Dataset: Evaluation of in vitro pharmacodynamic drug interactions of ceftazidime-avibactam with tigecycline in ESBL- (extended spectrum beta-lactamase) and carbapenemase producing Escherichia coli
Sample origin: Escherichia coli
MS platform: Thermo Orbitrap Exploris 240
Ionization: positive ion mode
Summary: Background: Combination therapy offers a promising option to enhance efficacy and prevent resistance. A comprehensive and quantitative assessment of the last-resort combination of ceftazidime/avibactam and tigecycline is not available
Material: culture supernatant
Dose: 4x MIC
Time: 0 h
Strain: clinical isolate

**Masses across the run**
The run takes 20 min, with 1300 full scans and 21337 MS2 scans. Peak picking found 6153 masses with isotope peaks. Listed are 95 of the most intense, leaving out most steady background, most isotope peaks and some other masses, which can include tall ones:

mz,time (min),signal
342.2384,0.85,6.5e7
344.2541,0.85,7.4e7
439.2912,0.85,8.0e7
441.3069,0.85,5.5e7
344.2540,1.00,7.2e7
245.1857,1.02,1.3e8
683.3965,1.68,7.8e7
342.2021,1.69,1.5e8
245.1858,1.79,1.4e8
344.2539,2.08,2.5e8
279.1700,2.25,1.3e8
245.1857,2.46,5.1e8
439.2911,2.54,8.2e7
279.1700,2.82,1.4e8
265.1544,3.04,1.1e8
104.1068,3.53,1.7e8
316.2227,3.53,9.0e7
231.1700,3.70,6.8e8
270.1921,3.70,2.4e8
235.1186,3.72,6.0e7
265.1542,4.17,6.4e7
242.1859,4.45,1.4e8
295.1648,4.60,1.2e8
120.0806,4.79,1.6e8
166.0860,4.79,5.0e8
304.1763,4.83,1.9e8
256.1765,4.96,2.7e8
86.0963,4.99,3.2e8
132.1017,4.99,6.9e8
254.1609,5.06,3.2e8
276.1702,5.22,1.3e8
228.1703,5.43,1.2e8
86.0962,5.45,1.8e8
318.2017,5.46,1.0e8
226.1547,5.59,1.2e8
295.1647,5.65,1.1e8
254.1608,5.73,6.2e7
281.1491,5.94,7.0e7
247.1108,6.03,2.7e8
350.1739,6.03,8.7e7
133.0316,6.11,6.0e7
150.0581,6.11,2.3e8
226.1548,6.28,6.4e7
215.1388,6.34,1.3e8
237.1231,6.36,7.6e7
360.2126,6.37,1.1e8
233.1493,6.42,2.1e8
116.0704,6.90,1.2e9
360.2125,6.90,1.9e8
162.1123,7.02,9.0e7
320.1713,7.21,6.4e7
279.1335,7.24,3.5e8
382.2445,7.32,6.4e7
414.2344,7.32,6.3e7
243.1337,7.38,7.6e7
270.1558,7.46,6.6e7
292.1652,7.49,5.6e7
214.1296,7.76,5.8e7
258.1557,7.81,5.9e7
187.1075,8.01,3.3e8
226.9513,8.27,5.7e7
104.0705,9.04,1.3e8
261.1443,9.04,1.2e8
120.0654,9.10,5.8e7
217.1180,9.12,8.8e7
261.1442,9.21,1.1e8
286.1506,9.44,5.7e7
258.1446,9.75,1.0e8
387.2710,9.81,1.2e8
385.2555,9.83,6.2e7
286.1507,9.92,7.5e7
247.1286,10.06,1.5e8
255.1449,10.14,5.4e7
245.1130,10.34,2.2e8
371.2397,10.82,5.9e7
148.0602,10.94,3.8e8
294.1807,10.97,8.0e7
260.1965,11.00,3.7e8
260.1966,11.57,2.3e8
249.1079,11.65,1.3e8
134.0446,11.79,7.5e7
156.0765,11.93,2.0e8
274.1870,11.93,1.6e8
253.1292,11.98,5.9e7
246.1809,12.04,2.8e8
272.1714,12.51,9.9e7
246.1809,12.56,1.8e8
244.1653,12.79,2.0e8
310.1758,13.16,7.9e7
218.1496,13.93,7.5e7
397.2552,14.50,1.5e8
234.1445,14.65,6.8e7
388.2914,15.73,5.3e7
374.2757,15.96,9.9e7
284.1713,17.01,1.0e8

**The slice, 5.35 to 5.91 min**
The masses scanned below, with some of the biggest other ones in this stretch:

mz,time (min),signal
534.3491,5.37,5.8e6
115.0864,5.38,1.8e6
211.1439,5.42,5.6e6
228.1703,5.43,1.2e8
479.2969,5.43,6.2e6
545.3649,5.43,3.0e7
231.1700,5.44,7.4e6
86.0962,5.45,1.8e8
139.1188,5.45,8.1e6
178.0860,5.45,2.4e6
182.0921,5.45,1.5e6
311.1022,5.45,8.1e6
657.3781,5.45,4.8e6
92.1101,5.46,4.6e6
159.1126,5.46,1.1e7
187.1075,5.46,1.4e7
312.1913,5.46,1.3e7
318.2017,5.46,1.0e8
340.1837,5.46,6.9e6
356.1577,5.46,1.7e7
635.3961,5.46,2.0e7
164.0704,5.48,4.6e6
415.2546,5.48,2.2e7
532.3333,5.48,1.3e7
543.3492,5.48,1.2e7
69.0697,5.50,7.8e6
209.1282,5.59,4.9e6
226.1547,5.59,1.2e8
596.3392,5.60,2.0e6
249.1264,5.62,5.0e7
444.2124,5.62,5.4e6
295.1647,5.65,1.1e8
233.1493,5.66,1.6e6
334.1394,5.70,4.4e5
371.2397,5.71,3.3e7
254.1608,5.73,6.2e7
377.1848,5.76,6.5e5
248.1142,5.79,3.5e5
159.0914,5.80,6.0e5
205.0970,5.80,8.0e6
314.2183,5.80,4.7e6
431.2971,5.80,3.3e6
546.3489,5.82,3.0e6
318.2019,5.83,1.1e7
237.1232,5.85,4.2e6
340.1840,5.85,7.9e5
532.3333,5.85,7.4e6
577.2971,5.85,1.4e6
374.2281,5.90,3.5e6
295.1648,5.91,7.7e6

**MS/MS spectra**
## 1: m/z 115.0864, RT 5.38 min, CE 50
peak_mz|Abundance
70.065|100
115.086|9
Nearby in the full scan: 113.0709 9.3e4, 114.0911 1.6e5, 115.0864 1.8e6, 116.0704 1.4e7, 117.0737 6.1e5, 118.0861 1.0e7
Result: Ion formula C5H11N2O+; adduct and structure open. Class: Carboxylic acids and derivatives. May be an in-source fragment.
Assigned peaks:
  115.086 = C5H11N2O+ (precursor)
  70.065 = C4H8N+ loss of CH3NO

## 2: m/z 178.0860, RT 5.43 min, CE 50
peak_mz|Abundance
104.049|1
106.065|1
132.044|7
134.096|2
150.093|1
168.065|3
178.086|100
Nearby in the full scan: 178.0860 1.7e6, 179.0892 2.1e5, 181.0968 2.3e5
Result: Ion formula C10H12NO2+; adduct and structure open.
Assigned peaks:
  178.086 = C10H12NO2+ (precursor)
  134.096 = C9H12N+ loss of CO2
  132.044 = C8H6NO+ loss of C2H6O
  106.065 = C7H8N+ loss of C3H4O2
  104.049 = C7H6N+ loss of C3H6O2

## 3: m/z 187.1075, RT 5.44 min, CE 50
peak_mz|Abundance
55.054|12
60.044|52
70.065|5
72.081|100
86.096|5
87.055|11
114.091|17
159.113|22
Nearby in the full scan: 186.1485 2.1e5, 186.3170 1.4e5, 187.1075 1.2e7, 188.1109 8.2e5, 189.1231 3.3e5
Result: Ion formula C8H15N2O3+; adduct and structure open. May be an in-source fragment.
Assigned peaks:
  159.113 = C7H15N2O2+ loss of CO
  114.091 = C6H12NO+ loss of C2H3NO2
  87.055 = C3H7N2O+
  86.096 = C5H12N+
  72.081 = C4H10N+
  70.065 = C4H8N+
  60.044 = C2H6NO+
  55.054 = C4H7+

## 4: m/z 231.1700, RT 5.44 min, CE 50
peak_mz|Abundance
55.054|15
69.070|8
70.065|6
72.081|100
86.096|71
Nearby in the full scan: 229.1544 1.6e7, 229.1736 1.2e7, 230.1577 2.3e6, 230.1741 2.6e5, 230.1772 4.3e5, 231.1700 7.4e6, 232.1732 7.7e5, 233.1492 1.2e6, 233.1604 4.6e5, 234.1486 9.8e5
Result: Ion formula C11H23N2O3+; adduct and structure open. May be an in-source fragment.
Assigned peaks:
  86.096 = C5H12N+
  72.081 = C4H10N+
  70.065 = C4H8N+
  69.070 = C5H9+
  55.054 = C4H7+

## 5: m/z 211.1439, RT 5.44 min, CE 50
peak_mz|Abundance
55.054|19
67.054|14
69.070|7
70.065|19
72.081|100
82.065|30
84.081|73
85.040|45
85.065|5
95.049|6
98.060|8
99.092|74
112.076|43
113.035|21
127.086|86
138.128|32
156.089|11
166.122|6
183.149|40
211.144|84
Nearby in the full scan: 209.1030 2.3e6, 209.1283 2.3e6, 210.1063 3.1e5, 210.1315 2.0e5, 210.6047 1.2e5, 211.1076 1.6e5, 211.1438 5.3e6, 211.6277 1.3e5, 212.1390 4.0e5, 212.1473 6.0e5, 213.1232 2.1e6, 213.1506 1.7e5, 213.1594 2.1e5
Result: Ion formula C11H19N2O2+; adduct and structure open.
Assigned peaks:
  211.144 = C11H19N2O2+ (precursor)
  183.149 = C10H19N2O+ loss of CO
  166.122 = C10H16NO+ loss of CH3NO
  138.128 = C9H16N+ loss of C2H3NO2
  127.086 = C6H11N2O+ loss of C5H8O
  113.035 = C4H5N2O2+ loss of C7H14
  112.076 = C6H10NO+ loss of C5H9NO
  99.092 = C5H11N2+
  98.060 = C5H8NO+
  95.049 = C6H7O+
  85.065 = C5H9O+
  85.040 = C3H5N2O+
  84.081 = C5H10N+
  82.065 = C5H8N+
  72.081 = C4H10N+
  70.065 = C4H8N+
  69.070 = C5H9+
  67.054 = C5H7+
  55.054 = C4H7+

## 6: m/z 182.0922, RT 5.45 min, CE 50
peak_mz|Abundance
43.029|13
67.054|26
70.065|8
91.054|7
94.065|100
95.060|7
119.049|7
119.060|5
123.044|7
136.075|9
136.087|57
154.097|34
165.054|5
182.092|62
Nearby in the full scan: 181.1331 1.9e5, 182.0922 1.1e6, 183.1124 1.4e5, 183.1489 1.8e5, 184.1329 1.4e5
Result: Likely formula C8H11N3O2 ([M+H]+, ion C8H12N3O2+).
Assigned peaks:
  182.092 = C8H12N3O2+ (precursor)
  154.097 = C7H12N3O+ loss of CO
  136.087 = C7H10N3+ loss of CH2O2
  123.044 = C7H7O2+ loss of CH5N3
  119.060 = C7H7N2+ loss of CH5NO2
  95.060 = C5H7N2+ loss of C3H5NO2
  94.065 = C6H8N+ loss of C2H4N2O2
  91.054 = C7H7+ loss of CH5N3O2
  70.065 = C4H8N+
  67.054 = C5H7+
Candidates for C8H11N3O2 [M+H]+, with the chance of each:
  2-amino-6-propan-2-ylpyrimidine-4-carboxylic acid, CC(C)c1cc(C(=O)O)nc(N)n1 0.31
  CCCc1cc(C(=O)O)nc(N)n1 (in silico) 0.05
  not listed 0.64

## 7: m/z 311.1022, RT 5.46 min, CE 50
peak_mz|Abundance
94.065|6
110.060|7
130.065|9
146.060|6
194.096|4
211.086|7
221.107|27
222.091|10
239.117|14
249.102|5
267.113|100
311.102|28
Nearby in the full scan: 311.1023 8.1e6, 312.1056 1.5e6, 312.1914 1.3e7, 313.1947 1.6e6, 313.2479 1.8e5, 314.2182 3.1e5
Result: Likely formula C17H14N2O4 ([M+H]+, ion C17H15N2O4+).
Assigned peaks:
  311.102 = C17H15N2O4+ (precursor)
  267.113 = C16H15N2O2+ loss of CO2
  249.102 = C16H13N2O+ loss of CH2O3
  239.117 = C15H15N2O+ loss of C2O3
  222.091 = C15H12NO+ loss of C2H3NO3
  221.107 = C15H13N2+ loss of C2H2O4
  211.086 = C13H11N2O+
  194.096 = C14H12N+
  146.060 = C9H8NO+
  130.065 = C9H8N+
  110.060 = C6H8NO+
  94.065 = C6H8N+

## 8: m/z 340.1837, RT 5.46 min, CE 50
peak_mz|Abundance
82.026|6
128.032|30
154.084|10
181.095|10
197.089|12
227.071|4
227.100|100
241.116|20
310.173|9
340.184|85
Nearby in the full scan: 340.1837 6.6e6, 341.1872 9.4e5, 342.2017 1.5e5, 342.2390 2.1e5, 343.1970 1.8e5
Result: Likely formula C14H27N3O5 ([M+Na]+, ion C14H27N3NaO5+).
Assigned peaks:
  340.184 = C14H27N3NaO5+ (precursor)
  310.173 = C13H25N3NaO4+ loss of CH2O
  241.116 = C9H18N2NaO4+ loss of C5H9NO
  227.100 = C8H16N2NaO4+
  197.089 = C7H14N2NaO3+
  181.095 = C7H14N2NaO2+
  154.084 = C6H13NNaO2+
  128.032 = C3H7NNaO3+
  82.026 = C2H5NNaO+
Candidates for C14H27N3O5 [M+Na]+, with the chance of each:
  Val-Ser-Leu, CC(C)CC(NC(=O)C(CO)NC(=O)C(N)C(C)C)C(=O)O 0.13
  Val-Ser-Ile, CCC(C)C(NC(=O)C(CO)NC(=O)C(N)C(C)C)C(=O)O 0.05
  Ser-Val-Leu, CC(C)CC(NC(=O)C(NC(=O)C(N)CO)C(C)C)C(=O)O 0.04
  not listed 0.78

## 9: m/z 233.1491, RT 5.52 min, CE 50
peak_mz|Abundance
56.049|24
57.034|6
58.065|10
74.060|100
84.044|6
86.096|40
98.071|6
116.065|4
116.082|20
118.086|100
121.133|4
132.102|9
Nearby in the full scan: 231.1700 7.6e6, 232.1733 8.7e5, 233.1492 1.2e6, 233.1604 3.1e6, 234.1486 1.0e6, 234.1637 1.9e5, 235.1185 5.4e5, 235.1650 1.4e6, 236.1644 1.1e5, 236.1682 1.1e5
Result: Likely formula C10H20N2O4 ([M+H]+, ion C10H21N2O4+). Class: Carboxylic acids and derivatives.
Assigned peaks:
  132.102 = C6H14NO2+
  118.086 = C5H12NO2+
  86.096 = C5H12N+
  84.044 = C4H6NO+
  74.060 = C3H8NO+
  58.065 = C3H8N+
  57.034 = C3H5O+
  56.049 = C3H6N+
Candidates for C10H20N2O4 [M+H]+, with the chance of each:
  Threonylleucine, CC(C)CC(NC(=O)C(N)C(C)O)C(=O)O 0.07
  Thr-Ile, CCC(C)C(NC(=O)C(N)C(C)O)C(=O)O 0.03
  not listed 0.90

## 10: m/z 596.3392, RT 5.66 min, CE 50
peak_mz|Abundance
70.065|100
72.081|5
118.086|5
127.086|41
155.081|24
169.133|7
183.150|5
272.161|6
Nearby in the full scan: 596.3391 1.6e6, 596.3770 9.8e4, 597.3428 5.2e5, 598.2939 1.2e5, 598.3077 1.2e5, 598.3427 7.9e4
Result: Ion formula C27H46N7O8+; adduct and structure open.
Assigned peaks:
  183.150 = C10H19N2O+
  169.133 = C9H17N2O+
  155.081 = C7H11N2O2+
  127.086 = C6H11N2O+
  118.086 = C5H12NO2+
  72.081 = C4H10N+
  70.065 = C4H8N+

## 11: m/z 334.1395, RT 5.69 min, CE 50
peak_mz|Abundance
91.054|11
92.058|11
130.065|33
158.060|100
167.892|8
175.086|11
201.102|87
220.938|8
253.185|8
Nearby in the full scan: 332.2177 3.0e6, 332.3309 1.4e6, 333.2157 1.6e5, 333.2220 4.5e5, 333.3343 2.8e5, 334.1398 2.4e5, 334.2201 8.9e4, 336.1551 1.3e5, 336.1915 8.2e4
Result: Likely formula C16H19N3O5 ([M+H]+, ion C16H20N3O5+).
Assigned peaks:
  201.102 = C12H13N2O+
  175.086 = C10H11N2O+
  158.060 = C10H8NO+
  130.065 = C9H8N+
  91.054 = C7H7+

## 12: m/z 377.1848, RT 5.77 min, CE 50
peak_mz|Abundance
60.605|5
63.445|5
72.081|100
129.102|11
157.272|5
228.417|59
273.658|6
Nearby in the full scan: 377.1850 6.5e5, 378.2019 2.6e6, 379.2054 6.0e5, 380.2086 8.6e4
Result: Likely formula C15H28N4O5S ([M+H]+, ion C15H29N4O5S+).
Assigned peaks:
  129.102 = C6H13N2O+
  72.081 = C4H10N+

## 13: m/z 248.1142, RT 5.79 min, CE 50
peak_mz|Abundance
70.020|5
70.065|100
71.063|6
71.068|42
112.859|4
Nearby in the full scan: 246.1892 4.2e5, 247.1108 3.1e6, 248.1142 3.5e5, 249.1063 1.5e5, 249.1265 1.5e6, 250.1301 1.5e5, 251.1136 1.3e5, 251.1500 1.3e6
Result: Tentatively Methionylproline, CSCCC(N)C(=O)N1CCCC1C(=O)O or a related isomer (C10H18N2O3S, [M+H]+). The selected precursor is its M+1 isotope peak.

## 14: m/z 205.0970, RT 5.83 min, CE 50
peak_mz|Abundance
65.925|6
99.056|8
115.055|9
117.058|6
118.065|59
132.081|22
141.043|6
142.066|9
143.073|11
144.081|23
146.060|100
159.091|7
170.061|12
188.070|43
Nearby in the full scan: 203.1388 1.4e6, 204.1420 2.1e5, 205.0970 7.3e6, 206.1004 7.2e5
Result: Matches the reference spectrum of Tryptophan. Formula C11H12N2O2, ion [M+H]+, structure NC(Cc1c[nH]c2ccccc12)C(=O)O.
Assigned peaks:
  188.070 = C11H10NO2+ loss of NH3
  170.061 = C11H8NO+ loss of H2O + NH3
  159.091 = C10H11N2+ tryptophan immonium
  146.060 = C9H8NO+ loss of C2H5NO
  144.081 = C10H10N+ loss of CH3NO2
  143.073 = C10H9N+•
  142.066 = C10H8N+ loss of CH5NO2
  132.081 = C9H10N+ (piece *Cc1c[nH]c2ccccc12)
  118.065 = C8H8N+ (piece *c1c[nH]c2ccccc12)
  115.055 = C9H7+ loss of C2H6N2O2

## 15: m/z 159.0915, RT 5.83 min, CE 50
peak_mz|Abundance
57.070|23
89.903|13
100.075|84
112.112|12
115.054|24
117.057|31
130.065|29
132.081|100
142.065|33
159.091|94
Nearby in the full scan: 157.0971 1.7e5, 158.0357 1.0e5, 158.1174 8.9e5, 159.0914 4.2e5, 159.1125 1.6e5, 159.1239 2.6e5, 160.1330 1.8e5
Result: Ion formula C10H11N2+; adduct and structure open.
Assigned peaks:
  159.091 = C10H11N2+ (precursor)
  142.065 = C10H8N+ loss of NH3
  132.081 = C9H10N+ loss of HCN
  130.065 = C9H8N+ loss of CH3N
  117.057 = C8H7N+•
  115.054 = C9H7+ loss of CH4N2

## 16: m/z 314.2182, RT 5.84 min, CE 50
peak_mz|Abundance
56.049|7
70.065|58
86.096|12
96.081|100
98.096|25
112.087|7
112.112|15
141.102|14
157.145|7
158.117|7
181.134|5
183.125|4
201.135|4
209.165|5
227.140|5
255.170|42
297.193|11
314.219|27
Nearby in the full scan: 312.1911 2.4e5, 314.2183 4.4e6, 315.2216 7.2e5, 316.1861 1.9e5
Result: Best ion formula, uncertain: C14H28N5O3+.
Assigned peaks:
  314.219 = C14H28N5O3+ (precursor)
  297.193 = C14H25N4O3+ loss of NH3
  255.170 = C13H23N2O3+ loss of CH5N3
  227.140 = C11H19N2O3+ loss of C3H9N3
  209.165 = C12H21N2O+
  201.135 = C8H17N4O2+
  183.125 = C8H15N4O+
  181.134 = C10H17N2O+
  158.117 = C8H16NO2+
  157.145 = C7H17N4+
  141.102 = C7H13N2O+
  112.112 = C7H14N+
  112.087 = C5H10N3+
  98.096 = C6H12N+
  96.081 = C6H10N+
  86.096 = C5H12N+
  70.065 = C4H8N+
  56.049 = C3H6N+

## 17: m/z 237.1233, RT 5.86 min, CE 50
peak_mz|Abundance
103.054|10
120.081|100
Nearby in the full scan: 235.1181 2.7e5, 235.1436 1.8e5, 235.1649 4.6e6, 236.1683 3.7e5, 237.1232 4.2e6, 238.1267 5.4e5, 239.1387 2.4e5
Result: Likely formula C12H16N2O3 ([M+H]+, ion C12H17N2O3+).
Assigned peaks:
  120.081 = C8H10N+
  103.054 = C8H7+

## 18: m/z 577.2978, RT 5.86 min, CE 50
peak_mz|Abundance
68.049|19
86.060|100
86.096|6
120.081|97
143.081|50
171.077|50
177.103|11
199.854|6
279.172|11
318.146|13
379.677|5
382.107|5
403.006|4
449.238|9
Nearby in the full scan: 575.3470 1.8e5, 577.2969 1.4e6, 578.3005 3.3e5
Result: Likely formula C27H40N6O8 ([M+H]+, ion C27H41N6O8+). Class: Carboxylic acids and derivatives.
Assigned peaks:
  449.238 = C22H33N4O6+
  318.146 = C18H22O5+•
  171.077 = C7H11N2O3+
  143.081 = C6H11N2O2+
  120.081 = C8H10N+
  86.096 = C5H12N+
  86.060 = C4H8NO+
  68.049 = C4H6N+

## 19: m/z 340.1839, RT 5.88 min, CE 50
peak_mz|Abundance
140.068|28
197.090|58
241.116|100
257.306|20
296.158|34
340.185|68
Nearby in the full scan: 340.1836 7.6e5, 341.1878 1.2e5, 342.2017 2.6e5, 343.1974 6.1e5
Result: Likely formula C14H27N3O5 ([M+Na]+, ion C14H27N3NaO5+). Class: Polypeptides.
Assigned peaks:
  340.185 = C14H27N3NaO5+ (precursor)
  296.158 = C12H23N3NaO4+ loss of C2H4O
  241.116 = C9H18N2NaO4+ loss of C5H9NO
  197.090 = C7H14N2NaO3+
  140.068 = C5H11NNaO2+
Candidates for C14H27N3O5 [M+Na]+, with the chance of each:
  Thr-Val-Val, CC(C)C(NC(=O)C(NC(=O)C(N)C(C)O)C(C)C)C(=O)O 0.30
  not listed 0.70

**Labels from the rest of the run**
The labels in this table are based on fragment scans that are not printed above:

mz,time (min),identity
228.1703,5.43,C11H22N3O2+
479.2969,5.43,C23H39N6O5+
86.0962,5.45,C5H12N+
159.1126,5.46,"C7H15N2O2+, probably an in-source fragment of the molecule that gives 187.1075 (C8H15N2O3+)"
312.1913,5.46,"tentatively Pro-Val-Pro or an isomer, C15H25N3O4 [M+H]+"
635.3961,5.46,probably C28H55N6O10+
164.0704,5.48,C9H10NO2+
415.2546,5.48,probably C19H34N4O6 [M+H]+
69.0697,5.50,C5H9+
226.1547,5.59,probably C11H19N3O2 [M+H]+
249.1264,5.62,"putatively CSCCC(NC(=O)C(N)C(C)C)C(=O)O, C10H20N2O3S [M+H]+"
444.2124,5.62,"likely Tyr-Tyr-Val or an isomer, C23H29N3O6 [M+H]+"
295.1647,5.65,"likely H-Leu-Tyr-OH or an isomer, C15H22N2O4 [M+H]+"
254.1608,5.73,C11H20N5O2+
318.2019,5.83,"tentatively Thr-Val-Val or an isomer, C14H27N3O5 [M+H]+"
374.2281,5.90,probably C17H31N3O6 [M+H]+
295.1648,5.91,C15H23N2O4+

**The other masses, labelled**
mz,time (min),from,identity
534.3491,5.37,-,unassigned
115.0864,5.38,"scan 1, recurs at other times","C5H11N2O+ (perhaps background, or a peak's tail)"
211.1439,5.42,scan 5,C11H19N2O2+
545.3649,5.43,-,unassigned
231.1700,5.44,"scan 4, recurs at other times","C11H23N2O3+ (perhaps background, or a peak's tail)"
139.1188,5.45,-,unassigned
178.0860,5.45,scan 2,C10H12NO2+
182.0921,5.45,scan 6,probably C8H11N3O2 [M+H]+
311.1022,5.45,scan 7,probably C17H14N2O4 [M+H]+
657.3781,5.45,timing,probably [2M+Na]+ of the molecule that gives 340.1837 (C14H27N3O5)
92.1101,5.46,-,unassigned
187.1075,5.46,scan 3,C8H15N2O3+
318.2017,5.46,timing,probably [M+H]+ of the molecule that gives 340.1837 (C14H27N3O5)
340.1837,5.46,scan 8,probably C14H27N3O5 [M+Na]+
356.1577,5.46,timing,probably [M+K]+ of the molecule that gives 340.1837 (C14H27N3O5)
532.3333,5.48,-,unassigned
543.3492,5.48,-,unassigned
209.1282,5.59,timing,probably [M+H-NH3]+ of the molecule that gives 226.1547 (C11H19N3O2)
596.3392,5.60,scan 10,C27H46N7O8+
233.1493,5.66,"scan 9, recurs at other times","probably C10H20N2O4 [M+H]+ (perhaps background, or a peak's tail)"
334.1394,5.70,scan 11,probably C16H19N3O5 [M+H]+
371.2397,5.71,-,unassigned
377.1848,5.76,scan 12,probably C15H28N4O5S [M+H]+
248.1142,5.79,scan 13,perhaps an isotope peak of C10H19N2O3S+
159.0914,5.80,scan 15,C10H11N2+
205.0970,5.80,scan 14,"putatively Tryptophan, C11H12N2O2 [M+H]+"
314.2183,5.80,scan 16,tentatively C14H28N5O3+
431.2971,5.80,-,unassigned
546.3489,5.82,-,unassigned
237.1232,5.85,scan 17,probably C12H16N2O3 [M+H]+
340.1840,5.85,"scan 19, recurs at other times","probably C14H27N3O5 [M+Na]+ (perhaps background, or a peak's tail)"
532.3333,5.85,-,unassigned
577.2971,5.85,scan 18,probably C27H40N6O8 [M+H]+

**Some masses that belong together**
- At 5.46 min, 4 masses probably come from one molecule, C14H27N3O5: 340.1837 [M+Na]+, 318.2017 [M+H]+, 356.1577 [M+K]+ and 657.3781 [2M+Na]+.
- At 5.59 min, 2 masses probably come from one molecule, C11H19N3O2: 226.1547 [M+H]+ and 209.1282 [M+H-NH3]+.